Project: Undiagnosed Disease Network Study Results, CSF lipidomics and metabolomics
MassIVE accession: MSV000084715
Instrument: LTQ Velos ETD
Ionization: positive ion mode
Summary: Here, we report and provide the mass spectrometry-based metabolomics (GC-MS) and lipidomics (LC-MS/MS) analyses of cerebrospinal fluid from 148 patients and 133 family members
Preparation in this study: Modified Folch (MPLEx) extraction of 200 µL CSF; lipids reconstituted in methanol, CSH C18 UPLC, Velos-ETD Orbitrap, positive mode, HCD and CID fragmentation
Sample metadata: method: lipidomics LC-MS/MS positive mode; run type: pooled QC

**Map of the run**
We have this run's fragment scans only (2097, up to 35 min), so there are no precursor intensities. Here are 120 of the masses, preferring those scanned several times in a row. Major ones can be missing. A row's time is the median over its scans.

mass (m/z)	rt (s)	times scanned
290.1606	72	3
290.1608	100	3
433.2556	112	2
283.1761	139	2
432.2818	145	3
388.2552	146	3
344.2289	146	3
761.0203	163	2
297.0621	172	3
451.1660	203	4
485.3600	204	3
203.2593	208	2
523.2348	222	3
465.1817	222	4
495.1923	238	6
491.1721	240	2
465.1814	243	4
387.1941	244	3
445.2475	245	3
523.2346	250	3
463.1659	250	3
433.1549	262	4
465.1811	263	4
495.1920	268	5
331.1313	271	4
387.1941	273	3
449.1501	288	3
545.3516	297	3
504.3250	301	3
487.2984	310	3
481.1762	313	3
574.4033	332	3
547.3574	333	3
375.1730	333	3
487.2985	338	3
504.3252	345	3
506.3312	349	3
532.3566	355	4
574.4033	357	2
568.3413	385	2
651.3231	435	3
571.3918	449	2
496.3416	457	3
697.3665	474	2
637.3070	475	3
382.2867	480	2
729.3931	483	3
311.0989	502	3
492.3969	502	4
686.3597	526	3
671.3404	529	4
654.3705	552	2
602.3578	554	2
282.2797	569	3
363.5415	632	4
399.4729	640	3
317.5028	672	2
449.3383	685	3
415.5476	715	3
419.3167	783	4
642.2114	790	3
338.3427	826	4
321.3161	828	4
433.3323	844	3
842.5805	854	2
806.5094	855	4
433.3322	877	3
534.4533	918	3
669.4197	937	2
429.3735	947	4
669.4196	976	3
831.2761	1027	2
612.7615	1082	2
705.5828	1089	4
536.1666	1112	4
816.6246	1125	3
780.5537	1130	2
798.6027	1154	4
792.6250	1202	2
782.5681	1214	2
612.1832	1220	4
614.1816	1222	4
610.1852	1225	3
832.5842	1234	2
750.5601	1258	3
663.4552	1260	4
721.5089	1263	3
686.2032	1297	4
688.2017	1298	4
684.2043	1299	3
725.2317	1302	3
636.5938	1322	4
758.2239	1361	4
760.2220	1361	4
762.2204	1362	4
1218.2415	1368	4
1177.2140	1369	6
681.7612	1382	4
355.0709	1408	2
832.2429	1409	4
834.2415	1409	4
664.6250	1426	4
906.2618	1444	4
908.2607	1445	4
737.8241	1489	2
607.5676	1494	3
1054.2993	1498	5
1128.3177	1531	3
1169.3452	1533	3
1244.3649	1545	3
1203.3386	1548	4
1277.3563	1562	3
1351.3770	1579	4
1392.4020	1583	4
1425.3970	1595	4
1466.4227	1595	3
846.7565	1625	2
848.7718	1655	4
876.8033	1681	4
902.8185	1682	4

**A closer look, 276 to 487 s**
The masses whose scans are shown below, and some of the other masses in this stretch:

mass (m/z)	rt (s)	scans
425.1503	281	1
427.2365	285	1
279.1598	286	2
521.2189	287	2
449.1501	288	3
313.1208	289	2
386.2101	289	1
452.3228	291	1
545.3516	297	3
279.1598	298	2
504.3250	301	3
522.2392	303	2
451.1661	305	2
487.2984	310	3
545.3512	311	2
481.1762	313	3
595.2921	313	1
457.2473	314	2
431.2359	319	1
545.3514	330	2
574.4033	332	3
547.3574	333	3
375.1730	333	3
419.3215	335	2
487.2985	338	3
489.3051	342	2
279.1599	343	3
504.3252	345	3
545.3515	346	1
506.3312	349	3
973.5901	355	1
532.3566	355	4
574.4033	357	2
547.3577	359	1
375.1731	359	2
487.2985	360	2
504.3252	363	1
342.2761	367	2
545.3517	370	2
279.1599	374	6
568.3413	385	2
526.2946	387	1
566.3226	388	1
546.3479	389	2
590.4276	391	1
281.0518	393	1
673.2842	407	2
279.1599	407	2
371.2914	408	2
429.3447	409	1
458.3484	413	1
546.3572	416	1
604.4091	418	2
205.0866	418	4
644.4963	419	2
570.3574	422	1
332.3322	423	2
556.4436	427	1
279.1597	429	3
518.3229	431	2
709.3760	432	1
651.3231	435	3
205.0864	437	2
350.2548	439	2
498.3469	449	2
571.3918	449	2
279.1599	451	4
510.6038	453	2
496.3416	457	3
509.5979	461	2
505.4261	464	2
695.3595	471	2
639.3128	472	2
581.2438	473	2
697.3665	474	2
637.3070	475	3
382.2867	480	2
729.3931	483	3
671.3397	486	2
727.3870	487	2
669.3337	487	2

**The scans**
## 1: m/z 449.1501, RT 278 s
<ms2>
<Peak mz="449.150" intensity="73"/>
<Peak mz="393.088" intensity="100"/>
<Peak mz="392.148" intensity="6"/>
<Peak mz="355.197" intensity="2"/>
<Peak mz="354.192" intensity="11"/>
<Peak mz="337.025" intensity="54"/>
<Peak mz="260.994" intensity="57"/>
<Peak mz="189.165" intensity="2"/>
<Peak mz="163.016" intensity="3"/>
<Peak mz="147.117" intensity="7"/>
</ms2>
Mass differences fit C4H8 to 393.088. Fragments with one fitting formula: 147.117 C11H15+. Formula: undetermined. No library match.

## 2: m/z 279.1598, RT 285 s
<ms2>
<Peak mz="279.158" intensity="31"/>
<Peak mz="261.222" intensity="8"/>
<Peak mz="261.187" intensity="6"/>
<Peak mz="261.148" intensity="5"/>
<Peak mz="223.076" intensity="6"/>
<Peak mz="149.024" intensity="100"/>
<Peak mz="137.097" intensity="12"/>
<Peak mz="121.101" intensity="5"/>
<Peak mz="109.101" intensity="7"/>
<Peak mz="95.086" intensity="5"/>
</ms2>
Ion C16H23O4+, likely [M+H]+ of C16H22O4; structure open. Confidence 0.95.
Assigned peaks:
  m/z 279.158 C16H23O4+ precursor
  m/z 149.024 C8H5O3+ (C8H18O lost)
  m/z 137.097 C9H13O+ (C7H10O3 lost)
  m/z 121.101 C9H13+ (C7H10O4 lost)
  m/z 109.101 C8H13+ (C8H10O4 lost)
  m/z 95.086 C7H11+ (C9H12O4 lost)

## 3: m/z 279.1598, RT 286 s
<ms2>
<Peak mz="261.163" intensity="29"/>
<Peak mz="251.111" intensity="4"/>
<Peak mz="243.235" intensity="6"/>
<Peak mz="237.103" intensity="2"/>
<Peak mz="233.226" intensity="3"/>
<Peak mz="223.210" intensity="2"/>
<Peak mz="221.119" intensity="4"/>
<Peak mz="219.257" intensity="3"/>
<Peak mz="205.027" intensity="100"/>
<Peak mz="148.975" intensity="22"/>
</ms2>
Ion formula C16H23O4+; adduct and structure open. A better scan would help confirm this. Some main peaks are unassigned, so the spectrum may be mixed.

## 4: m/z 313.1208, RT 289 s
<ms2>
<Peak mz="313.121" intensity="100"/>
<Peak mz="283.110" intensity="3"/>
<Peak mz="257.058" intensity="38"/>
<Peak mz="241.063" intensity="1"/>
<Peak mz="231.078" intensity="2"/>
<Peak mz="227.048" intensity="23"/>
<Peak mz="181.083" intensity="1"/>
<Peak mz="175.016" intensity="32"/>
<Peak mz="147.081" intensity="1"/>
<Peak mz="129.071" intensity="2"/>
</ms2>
Mass differences fit C4H8 to 257.058. Candidate ion formulas, none certain: C15H22O5P+, score 0.54; C16H22ClO4+, score 0.17. If right, neutral C15H21O5P, [M+H]+. Under C15H22O5P+: fragment formulas: 283.110 C14H20O4P+, 257.058 C11H14O5P+, 231.078 C10H16O4P+, 227.048 C10H12O4P+, 175.016 C6H8O4P+, 129.071 C10H9+. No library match.

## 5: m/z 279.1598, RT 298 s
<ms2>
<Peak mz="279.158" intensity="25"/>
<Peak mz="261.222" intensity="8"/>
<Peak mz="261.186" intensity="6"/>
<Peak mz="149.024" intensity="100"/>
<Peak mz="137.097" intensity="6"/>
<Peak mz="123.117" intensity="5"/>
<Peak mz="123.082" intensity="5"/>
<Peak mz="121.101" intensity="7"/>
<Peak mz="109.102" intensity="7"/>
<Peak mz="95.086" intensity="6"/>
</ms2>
Ion C16H23O4+, likely [M+H]+ of C16H22O4; structure open. Confidence 0.93.
Assigned peaks:
  m/z 279.158 C16H23O4+ precursor
  m/z 149.024 C8H5O3+ (C8H18O lost)
  m/z 137.097 C9H13O+ (C7H10O3 lost)
  m/z 123.117 C9H15+ (C7H8O4 lost)
  m/z 123.082 C8H11O+ (C8H12O3 lost)
  m/z 121.101 C9H13+ (C7H10O4 lost)
  m/z 109.102 C8H13+ (C8H10O4 lost)
  m/z 95.086 C7H11+ (C9H12O4 lost)

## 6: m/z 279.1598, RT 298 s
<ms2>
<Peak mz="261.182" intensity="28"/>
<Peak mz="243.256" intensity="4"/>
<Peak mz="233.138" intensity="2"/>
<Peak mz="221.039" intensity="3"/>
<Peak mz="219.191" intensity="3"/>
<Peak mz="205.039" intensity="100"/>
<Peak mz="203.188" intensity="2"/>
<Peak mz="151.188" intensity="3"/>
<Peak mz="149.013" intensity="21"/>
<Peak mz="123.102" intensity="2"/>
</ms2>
Ion formula C16H23O4+; adduct and structure open. A better scan would help confirm this. Some main peaks are unassigned, so the spectrum may be mixed.

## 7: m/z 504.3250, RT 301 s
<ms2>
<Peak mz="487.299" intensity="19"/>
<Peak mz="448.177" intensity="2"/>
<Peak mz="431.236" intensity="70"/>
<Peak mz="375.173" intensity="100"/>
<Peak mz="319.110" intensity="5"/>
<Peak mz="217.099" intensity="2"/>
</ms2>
Ion formula probably C29H47NO4P+. Confidence 0.59.
Assigned peaks:
  m/z 487.299 C29H44O4P+ (NH3 lost)
  m/z 431.236 C25H36O4P+ (C4H11N lost)
  m/z 375.173 C21H28O4P+ (C8H19N lost)
  m/z 319.110 C17H20O4P+ (C12H27N lost)
Structure candidates for C29H43O4P [M+NH4]+, most likely first:
  CC(C)(C)c1cc2c(c(C(C)(C)C)c1)OP(=O)(O)Oc1c(cc(C(C)(C)C)cc1C(C)(C)C)C2, p=47%
  not listed, p=53%

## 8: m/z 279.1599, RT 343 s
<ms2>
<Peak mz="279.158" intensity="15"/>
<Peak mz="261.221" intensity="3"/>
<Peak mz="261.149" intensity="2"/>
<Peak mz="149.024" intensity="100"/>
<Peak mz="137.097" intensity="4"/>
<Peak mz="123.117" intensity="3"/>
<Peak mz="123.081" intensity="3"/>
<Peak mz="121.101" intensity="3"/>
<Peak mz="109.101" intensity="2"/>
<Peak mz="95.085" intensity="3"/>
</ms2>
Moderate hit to Dibutyl phthalate, CCCCOC(=O)c1ccccc1C(=O)OCCCC; C16H22O4 as [M+H]+. The formula is firmer than the structure.
Assigned peaks:
  m/z 279.158 C16H23O4+ precursor
  m/z 149.024 C8H5O3+ (C8H18O lost)
  m/z 137.097 C9H13O+ (C7H10O3 lost)
  m/z 123.117 C9H15+ (C7H8O4 lost)
  m/z 123.081 C8H11O+ (C8H12O3 lost)
  m/z 121.101 C9H13+ (C7H10O4 lost)
  m/z 109.101 C8H13+ (C8H10O4 lost)
  m/z 95.085 C7H11+ (C9H12O4 lost)

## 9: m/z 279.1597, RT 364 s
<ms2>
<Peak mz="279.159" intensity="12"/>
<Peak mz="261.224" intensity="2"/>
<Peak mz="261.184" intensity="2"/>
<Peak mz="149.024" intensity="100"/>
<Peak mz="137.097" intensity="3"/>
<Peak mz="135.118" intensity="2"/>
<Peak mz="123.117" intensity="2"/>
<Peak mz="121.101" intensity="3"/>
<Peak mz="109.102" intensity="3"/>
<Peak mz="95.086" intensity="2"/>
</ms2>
Tentative: Dibutyl phthalate (C16H22O4, [M+H]+), CCCCOC(=O)c1ccccc1C(=O)OCCCC, or a close isomer.
Assigned peaks:
  m/z 279.159 C16H23O4+ precursor
  m/z 149.024 C8H5O3+ (C8H18O lost)
  m/z 137.097 C9H13O+ (C7H10O3 lost)
  m/z 135.118 C10H15+ (C6H8O4 lost)
  m/z 123.117 C9H15+ (C7H8O4 lost)
  m/z 121.101 C9H13+ (C7H10O4 lost)
  m/z 109.102 C8H13+ (C8H10O4 lost)
  m/z 95.086 C7H11+ (C9H12O4 lost)

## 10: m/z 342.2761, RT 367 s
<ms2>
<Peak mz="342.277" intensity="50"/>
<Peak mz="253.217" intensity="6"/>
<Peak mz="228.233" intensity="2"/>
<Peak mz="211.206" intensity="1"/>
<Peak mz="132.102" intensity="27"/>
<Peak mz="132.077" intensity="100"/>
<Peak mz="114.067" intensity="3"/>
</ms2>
Ion C18H36N3O3+, likely [M+H]+ of C18H35N3O3; structure open. Confidence 0.99.
Assigned peaks:
  m/z 342.277 C18H36N3O3+ precursor
  m/z 253.217 C16H29O2+ (C2H7N3O lost)
  m/z 132.102 C6H14NO2+
  m/z 132.077 C4H10N3O2+
Structure candidates for C18H35N3O3 [M+H]+, most likely first:
  2-[methyl-(N-tetradecanoylcarbamimidoyl)amino]acetic acid, CCCCCCCCCCCCCC(=O)N=C(N)N(C)CC(=O)O, p=22%
  not listed, p=78%

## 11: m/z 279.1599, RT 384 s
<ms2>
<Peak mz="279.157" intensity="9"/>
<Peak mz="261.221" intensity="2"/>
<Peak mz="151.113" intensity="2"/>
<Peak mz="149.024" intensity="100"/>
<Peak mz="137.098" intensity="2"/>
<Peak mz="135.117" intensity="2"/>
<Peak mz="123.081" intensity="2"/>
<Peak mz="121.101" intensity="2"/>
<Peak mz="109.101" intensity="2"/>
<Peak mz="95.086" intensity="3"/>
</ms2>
Neutral formula C16H22O4 ([M+H]+); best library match Dibutyl phthalate, SMILES CCCCOC(=O)c1ccccc1C(=O)OCCCC. No standard was run, so an isomer is possible.
Assigned peaks:
  m/z 279.157 C16H23O4+ precursor
  m/z 149.024 C8H5O3+ (C8H18O lost)
  m/z 135.117 C10H15+ (C6H8O4 lost)
  m/z 123.081 C8H11O+ (C8H12O3 lost)
  m/z 121.101 C9H13+ (C7H10O4 lost)
  m/z 95.086 C7H11+ (C9H12O4 lost)

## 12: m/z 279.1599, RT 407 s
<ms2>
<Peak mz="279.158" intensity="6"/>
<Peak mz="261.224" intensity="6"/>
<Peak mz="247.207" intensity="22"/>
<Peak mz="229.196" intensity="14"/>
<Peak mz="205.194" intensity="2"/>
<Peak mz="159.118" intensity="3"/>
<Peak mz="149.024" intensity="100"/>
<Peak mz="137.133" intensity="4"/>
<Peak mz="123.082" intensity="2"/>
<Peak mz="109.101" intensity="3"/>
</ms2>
Ion C16H23O4+, likely [M+H]+ of C16H22O4; structure open. Confidence 0.91. Likely class: Benzene and substituted derivatives.
Assigned peaks:
  m/z 279.158 C16H23O4+ precursor
  m/z 149.024 C8H5O3+ (C8H18O lost)
  m/z 137.133 C10H17+ (C6H6O4 lost)
Structure candidates for C16H22O4 [M+H]+, most likely first:
  Dibutyl phthalate, CCCCOC(=O)c1ccccc1C(=O)OCCCC, p=13%
  Diisobutyl phthalate, CC(C)COC(=O)c1ccccc1C(=O)OCC(C)C, p=6%
  Octyl hydrogen phthalate, CCCCCCCCOC(=O)c1ccccc1C(=O)O, p=5%
  not listed, p=76%

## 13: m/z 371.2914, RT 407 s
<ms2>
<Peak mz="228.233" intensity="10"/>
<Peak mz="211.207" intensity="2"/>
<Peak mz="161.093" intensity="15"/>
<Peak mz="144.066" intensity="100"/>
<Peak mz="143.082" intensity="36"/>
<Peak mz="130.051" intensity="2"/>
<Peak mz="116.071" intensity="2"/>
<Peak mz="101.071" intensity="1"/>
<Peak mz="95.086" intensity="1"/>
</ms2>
Ion C20H39N2O4+, likely [M+H]+ of C20H38N2O4; structure open. Confidence 1.00.
Assigned peaks:
  m/z 228.233 C14H30NO+ (C6H9NO3 lost)
  m/z 161.093 C6H13N2O3+
  m/z 144.066 C6H10NO3+
  m/z 143.082 C6H11N2O2+
Structure candidates for C20H38N2O4 [M+H]+, most likely first:
  CCCCCCCCCCCCCC(=O)NC(CCC(N)=O)C(=O)OC (in silico), p=23%
  not listed, p=77%

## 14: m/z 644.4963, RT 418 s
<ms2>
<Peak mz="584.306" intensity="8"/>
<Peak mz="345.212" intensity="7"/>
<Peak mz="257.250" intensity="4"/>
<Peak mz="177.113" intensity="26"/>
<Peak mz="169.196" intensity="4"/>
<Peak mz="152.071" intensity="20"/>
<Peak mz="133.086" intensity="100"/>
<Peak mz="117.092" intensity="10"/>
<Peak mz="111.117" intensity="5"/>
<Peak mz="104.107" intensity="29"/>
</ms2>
Ion formula C32H70NO11+; adduct and structure open. Confidence 0.98.
Assigned peaks:
  m/z 177.113 C8H17O4+
  m/z 152.071 C8H10NO2+
  m/z 133.086 C6H13O3+
  m/z 117.092 C6H13O2+
  m/z 111.117 C8H15+

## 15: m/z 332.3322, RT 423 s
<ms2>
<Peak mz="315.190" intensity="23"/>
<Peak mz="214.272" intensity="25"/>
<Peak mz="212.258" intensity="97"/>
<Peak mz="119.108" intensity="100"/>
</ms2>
Ion formula C23H42N+; adduct and structure open. A better scan would help confirm this.

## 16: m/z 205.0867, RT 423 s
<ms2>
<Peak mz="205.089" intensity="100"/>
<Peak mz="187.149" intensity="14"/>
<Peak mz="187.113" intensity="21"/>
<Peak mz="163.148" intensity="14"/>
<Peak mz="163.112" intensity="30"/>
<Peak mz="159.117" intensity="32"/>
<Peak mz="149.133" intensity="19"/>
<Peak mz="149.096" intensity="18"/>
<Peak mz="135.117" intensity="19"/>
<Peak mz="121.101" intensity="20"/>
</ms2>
Ion formula probably C12H13O3+. A better scan would help confirm this.

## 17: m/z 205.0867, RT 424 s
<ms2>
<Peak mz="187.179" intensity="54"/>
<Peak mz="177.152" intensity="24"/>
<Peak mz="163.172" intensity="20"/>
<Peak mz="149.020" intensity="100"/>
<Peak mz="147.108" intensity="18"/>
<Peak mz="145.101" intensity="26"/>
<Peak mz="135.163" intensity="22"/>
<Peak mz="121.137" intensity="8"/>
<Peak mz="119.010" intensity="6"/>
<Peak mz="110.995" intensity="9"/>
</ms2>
Ion formula C12H13O3+; adduct and structure open. A better scan would help confirm this. Some main peaks are unassigned, so the spectrum may be mixed.

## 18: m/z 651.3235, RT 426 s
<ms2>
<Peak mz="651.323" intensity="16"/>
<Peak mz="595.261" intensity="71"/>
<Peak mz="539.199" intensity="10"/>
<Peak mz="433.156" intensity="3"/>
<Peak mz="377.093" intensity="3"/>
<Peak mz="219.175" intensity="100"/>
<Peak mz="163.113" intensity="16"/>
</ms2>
Mass differences fit C4H8 to 595.261. Candidate ion formulas, none certain: C30H51O15+, score 0.88. If right, neutral C30H50O15, [M+H]+. Under C30H51O15+: fragment formulas: 595.261 C26H43O15+, 539.199 C22H35O15+, 219.175 C15H23O+, 163.113 C11H15O+. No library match.

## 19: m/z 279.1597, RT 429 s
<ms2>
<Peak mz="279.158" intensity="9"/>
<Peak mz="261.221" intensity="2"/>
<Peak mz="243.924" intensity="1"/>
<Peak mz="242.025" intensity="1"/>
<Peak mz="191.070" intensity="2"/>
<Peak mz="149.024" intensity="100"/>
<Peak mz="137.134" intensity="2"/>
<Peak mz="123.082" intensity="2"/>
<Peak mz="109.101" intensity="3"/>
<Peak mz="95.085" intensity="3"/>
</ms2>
Tentatively Dibutyl phthalate, CCCCOC(=O)c1ccccc1C(=O)OCCCC or a related isomer (C16H22O4, [M+H]+). Confidence 0.51.
Assigned peaks:
  m/z 279.158 C16H23O4+ precursor
  m/z 149.024 C8H5O3+ (C8H18O lost)

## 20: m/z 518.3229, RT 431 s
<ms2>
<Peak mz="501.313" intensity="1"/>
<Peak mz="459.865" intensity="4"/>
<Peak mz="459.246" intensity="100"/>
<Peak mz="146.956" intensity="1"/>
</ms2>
Ion formula probably C24H50NNaO7P+.

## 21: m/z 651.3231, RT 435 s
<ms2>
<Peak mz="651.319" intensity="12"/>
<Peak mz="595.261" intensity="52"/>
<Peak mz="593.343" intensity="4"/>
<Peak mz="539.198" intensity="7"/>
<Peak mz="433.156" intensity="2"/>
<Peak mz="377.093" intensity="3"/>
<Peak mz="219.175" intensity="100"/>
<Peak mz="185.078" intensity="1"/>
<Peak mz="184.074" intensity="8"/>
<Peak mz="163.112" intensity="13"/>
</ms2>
Mass differences fit C4H8 to 595.261. Candidate ion formulas, none certain: C30H51O15+, score 0.89. If right, neutral C30H50O15, [M+H]+. Under C30H51O15+: assigned ions: 595.261 C26H43O15+, 539.198 C22H35O15+, 219.175 C15H23O+, 163.112 C11H15O+. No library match.

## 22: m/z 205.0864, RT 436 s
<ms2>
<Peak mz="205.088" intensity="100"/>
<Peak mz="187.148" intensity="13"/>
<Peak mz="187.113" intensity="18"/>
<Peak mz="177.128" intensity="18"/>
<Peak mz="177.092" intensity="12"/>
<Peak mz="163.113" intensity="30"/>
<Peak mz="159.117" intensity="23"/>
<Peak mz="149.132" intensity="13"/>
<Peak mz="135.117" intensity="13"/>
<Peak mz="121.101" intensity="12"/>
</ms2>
Ion formula probably C12H13O3+. A better scan would help confirm this.

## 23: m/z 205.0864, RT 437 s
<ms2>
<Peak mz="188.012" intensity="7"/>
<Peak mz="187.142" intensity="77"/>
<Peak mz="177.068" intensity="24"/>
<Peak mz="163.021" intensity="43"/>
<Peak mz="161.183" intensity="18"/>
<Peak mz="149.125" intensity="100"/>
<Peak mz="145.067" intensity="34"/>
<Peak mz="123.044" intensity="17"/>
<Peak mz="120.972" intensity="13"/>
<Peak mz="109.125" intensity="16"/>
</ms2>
Ion formula probably C12H13O3+. A better scan would help confirm this. Some main peaks are unassigned, so the spectrum may be mixed.

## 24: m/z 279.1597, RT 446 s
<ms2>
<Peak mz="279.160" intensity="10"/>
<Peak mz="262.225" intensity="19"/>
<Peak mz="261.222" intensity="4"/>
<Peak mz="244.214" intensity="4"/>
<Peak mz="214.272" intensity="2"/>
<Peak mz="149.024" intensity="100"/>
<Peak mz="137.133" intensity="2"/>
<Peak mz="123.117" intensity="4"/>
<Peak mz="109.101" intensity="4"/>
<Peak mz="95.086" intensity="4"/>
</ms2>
Tentatively Dibutyl phthalate, CCCCOC(=O)c1ccccc1C(=O)OCCCC or a related isomer (C16H22O4, [M+H]+). Confidence 0.50.
Assigned peaks:
  m/z 279.160 C16H23O4+ precursor
  m/z 149.024 C8H5O3+ (C8H18O lost)
  m/z 109.101 C8H13+ (C8H10O4 lost)

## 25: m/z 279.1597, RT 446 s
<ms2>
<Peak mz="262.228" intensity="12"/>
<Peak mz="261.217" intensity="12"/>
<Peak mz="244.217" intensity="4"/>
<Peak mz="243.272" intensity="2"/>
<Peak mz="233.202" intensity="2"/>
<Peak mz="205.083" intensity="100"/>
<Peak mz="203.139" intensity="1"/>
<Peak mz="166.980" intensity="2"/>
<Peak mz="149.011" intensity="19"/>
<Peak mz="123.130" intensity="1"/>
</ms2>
Ion formula probably C16H23O4+. A better scan would help confirm this. Some main peaks are unassigned, so the spectrum may be mixed.

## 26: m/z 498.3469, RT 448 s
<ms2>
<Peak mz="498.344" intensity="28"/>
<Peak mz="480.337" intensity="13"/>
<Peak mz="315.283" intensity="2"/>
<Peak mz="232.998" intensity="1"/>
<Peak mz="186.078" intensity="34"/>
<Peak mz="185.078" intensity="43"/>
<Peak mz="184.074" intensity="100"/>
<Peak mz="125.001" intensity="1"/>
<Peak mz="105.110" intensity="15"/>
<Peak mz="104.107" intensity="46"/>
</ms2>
Ion formula probably C24H51NO7P+. The selected precursor is its M+2 isotope peak. Confidence 0.85.

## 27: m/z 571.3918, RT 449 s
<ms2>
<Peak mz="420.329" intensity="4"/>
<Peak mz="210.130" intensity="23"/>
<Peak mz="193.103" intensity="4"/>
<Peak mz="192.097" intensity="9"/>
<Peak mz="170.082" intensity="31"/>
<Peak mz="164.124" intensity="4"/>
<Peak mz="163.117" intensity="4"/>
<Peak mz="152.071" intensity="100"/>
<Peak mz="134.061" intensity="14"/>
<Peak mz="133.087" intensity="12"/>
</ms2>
Fragments with one fitting formula: 170.082 C8H12NO3+, 152.071 C8H10NO2+, 133.087 C6H13O3+. Formula: undetermined. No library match.

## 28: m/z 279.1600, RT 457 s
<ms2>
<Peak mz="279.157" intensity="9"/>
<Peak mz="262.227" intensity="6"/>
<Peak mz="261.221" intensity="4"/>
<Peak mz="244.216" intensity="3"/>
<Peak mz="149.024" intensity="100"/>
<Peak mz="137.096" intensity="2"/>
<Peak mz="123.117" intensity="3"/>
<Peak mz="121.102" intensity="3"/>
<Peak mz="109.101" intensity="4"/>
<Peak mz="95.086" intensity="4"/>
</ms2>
Tentative: Dibutyl phthalate (C16H22O4, [M+H]+), CCCCOC(=O)c1ccccc1C(=O)OCCCC, or a close isomer.
Assigned peaks:
  m/z 279.157 C16H23O4+ precursor
  m/z 149.024 C8H5O3+ (C8H18O lost)
  m/z 137.096 C9H13O+ (C7H10O3 lost)
  m/z 123.117 C9H15+ (C7H8O4 lost)
  m/z 121.102 C9H13+ (C7H10O4 lost)
  m/z 109.101 C8H13+ (C8H10O4 lost)
  m/z 95.086 C7H11+ (C9H12O4 lost)

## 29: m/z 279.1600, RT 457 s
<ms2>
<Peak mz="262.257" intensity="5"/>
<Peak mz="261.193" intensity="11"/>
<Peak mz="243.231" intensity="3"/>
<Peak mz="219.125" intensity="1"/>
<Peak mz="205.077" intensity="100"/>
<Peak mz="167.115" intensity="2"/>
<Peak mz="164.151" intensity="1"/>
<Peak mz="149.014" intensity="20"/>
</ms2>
Ion formula C16H23O4+; adduct and structure open. A better scan would help confirm this. Some main peaks are unassigned, so the spectrum may be mixed.

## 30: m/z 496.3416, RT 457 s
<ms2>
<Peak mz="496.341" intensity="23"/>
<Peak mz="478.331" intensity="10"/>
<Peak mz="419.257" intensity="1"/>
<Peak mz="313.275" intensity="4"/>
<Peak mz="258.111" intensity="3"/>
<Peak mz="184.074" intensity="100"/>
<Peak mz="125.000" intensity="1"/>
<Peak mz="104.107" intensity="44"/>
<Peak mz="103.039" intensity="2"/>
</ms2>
Lipid: LPC 16:0 (C24H50NO7P, [M+H]+). The spectrum gives chain length, not branching or attachment site.
Assigned peaks:
  m/z 496.341 C24H51NO7P+ precursor
  m/z 478.331 C24H49NO6P+ (H2O lost)
  m/z 184.074 C5H15NO4P+
  m/z 104.107 C5H14NO+

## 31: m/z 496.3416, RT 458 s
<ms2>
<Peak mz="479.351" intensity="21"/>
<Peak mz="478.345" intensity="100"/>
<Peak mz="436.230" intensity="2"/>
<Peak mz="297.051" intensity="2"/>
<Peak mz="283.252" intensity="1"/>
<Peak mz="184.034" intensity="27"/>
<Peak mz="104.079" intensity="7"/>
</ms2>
Ion formula probably C24H51NO7P+. A better scan would help confirm this. Some main peaks are unassigned, so the spectrum may be mixed.

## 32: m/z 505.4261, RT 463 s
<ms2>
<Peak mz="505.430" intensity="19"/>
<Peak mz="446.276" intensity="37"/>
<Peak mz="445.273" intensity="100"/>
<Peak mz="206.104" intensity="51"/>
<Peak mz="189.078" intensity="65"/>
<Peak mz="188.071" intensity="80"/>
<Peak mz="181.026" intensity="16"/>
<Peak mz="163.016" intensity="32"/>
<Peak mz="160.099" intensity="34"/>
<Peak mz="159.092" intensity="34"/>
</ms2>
Ion formula probably C32H57O4+. This spectrum alone may not be enough to confirm it.

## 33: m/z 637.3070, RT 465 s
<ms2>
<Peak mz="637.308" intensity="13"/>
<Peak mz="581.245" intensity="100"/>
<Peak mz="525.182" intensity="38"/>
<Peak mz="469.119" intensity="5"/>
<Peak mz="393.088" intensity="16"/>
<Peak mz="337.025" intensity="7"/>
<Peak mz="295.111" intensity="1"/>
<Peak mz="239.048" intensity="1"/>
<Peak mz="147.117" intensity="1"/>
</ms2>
Mass differences fit C4H8 to 581.245. Candidate ion formulas, none certain: C29H49O15+, score 0.74; C27H50NaO15+, score 0.20. If right, neutral C29H48O15, [M+H]+. Under C29H49O15+: peaks explained: 581.245 C25H41O15+, 525.182 C21H33O15+, 469.119 C17H25O15+, 393.088 C11H21O15+. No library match.

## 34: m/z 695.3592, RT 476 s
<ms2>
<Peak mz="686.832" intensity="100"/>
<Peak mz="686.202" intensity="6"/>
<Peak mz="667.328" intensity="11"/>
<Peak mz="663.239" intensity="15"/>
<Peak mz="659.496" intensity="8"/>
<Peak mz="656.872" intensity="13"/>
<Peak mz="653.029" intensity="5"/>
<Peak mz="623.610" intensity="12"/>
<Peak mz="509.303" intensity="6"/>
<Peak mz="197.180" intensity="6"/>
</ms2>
Ion formula probably C35H57N2O8P2+. Another ion of the same compound would help confirm this. Some main peaks are unassigned, so the spectrum may be mixed.

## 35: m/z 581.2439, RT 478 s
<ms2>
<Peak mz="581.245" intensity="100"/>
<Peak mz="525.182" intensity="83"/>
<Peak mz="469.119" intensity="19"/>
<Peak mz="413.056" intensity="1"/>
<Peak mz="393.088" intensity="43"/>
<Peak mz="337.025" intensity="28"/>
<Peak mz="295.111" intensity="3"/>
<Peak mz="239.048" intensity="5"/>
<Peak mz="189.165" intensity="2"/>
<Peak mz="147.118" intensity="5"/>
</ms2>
Mass differences fit C4H8 to 525.182. Fragments with one fitting formula: 147.118 C11H15+. Candidate ion formulas, none certain: C29H43O8P2+, score 0.33. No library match.

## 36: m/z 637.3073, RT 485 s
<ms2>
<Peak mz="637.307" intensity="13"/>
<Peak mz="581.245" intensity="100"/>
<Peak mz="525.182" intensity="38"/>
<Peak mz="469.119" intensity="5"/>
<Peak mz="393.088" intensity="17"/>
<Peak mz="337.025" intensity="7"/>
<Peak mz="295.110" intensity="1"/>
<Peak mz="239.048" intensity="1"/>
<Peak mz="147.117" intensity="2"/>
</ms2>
Ion formula probably C33H51O8P2+. Another ion of the same compound would help confirm this. Confidence 0.75.
Assigned peaks:
  m/z 637.307 C33H51O8P2+ precursor
  m/z 581.245 C29H43O8P2+ (C4H8 lost)
  m/z 525.182 C25H35O8P2+ (C8H16 lost)
  m/z 469.119 C21H27O8P2+ (C12H24 lost)
  m/z 393.088 C15H23O8P2+
  m/z 337.025 C11H15O8P2+

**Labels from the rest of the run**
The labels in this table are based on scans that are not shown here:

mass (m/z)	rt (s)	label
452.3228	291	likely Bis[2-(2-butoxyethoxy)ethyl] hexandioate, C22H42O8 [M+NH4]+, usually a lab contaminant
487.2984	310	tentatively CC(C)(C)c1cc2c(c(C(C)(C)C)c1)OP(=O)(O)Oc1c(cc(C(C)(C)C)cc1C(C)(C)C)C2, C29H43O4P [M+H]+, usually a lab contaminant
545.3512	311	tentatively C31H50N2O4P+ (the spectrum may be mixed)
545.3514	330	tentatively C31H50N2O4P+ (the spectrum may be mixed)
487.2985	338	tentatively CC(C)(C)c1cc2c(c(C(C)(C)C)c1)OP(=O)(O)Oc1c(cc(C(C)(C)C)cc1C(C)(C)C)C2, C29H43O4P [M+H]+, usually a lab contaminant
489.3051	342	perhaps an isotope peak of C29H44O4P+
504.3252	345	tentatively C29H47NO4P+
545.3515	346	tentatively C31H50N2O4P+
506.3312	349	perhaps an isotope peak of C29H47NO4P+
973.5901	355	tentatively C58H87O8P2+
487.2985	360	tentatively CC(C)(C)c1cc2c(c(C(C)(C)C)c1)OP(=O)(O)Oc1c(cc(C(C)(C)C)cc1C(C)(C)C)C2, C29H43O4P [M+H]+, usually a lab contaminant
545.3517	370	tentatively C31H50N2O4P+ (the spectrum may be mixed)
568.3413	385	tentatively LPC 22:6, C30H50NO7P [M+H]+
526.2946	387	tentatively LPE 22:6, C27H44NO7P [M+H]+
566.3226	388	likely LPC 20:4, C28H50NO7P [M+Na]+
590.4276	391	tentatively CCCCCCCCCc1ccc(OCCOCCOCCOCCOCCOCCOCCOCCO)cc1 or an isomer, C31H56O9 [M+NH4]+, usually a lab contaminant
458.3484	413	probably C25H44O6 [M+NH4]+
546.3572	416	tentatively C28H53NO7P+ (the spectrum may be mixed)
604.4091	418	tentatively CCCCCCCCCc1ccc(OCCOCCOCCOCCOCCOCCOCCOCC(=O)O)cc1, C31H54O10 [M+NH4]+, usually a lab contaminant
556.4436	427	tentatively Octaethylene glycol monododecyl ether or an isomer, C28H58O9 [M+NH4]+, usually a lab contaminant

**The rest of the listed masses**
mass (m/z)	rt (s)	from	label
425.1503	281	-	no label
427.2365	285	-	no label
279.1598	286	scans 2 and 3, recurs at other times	probably C16H22O4 [M+H]+ (perhaps background, or a peak's tail)
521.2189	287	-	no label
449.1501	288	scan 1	no label
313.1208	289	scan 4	no label
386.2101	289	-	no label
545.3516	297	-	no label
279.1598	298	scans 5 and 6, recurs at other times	probably C16H22O4 [M+H]+ (perhaps background, or a peak's tail)
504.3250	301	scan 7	tentatively C29H47NO4P+
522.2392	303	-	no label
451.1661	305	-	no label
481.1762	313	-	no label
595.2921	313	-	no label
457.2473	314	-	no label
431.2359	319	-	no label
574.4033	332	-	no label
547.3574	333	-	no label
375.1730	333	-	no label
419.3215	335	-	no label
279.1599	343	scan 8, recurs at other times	tentatively Dibutyl phthalate or an isomer, C16H22O4 [M+H]+, usually a lab contaminant (perhaps background, or a peak's tail)
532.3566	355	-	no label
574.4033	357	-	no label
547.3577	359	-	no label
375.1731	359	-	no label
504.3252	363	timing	probably [M+NH4]+ of the molecule that gives 487.2985 (C29H43O4P), usually a lab contaminant
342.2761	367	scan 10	probably C18H35N3O3 [M+H]+
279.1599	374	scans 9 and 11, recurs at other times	putatively Dibutyl phthalate or an isomer, C16H22O4 [M+H]+, usually a lab contaminant (perhaps background, or a peak's tail)
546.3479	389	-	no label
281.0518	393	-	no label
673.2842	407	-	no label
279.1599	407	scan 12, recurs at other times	probably C16H22O4 [M+H]+ (perhaps background, or a peak's tail)
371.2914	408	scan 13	probably C20H38N2O4 [M+H]+
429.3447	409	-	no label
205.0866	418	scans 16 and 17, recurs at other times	tentatively C12H13O3+ (perhaps background, or a peak's tail)
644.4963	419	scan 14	C32H70NO11+
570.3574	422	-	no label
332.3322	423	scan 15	probably C23H42N+
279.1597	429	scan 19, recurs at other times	tentatively Dibutyl phthalate or an isomer, C16H22O4 [M+H]+, usually a lab contaminant (perhaps background, or a peak's tail)
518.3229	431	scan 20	tentatively C24H50NNaO7P+
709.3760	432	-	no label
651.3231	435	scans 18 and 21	no label
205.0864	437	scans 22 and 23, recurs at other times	tentatively C12H13O3+ (perhaps background, or a peak's tail)
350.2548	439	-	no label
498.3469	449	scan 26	perhaps an isotope peak of C24H51NO7P+
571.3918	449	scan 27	no label
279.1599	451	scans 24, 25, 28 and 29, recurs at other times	tentatively Dibutyl phthalate or an isomer, C16H22O4 [M+H]+, usually a lab contaminant (perhaps background, or a peak's tail)
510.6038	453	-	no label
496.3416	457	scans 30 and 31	LPC 16:0, C24H50NO7P [M+H]+
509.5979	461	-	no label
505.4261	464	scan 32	tentatively C32H57O4+
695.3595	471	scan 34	tentatively C35H57N2O8P2+ (the spectrum may be mixed)
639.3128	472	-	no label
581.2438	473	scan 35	no label
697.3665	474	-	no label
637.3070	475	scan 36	tentatively C33H51O8P2+
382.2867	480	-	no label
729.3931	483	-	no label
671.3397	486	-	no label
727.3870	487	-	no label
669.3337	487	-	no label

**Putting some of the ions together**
- At 360 s, 2 masses probably come from one molecule, tentatively CC(C)(C)c1cc2c(c(C(C)(C)C)c1)OP(=O)(O)Oc1c(cc(C(C)(C)C)cc1C(C)(C)C)C2 (C29H43O4P), usually a lab contaminant: 487.2985 [M+H]+ and 504.3252 [M+NH4]+.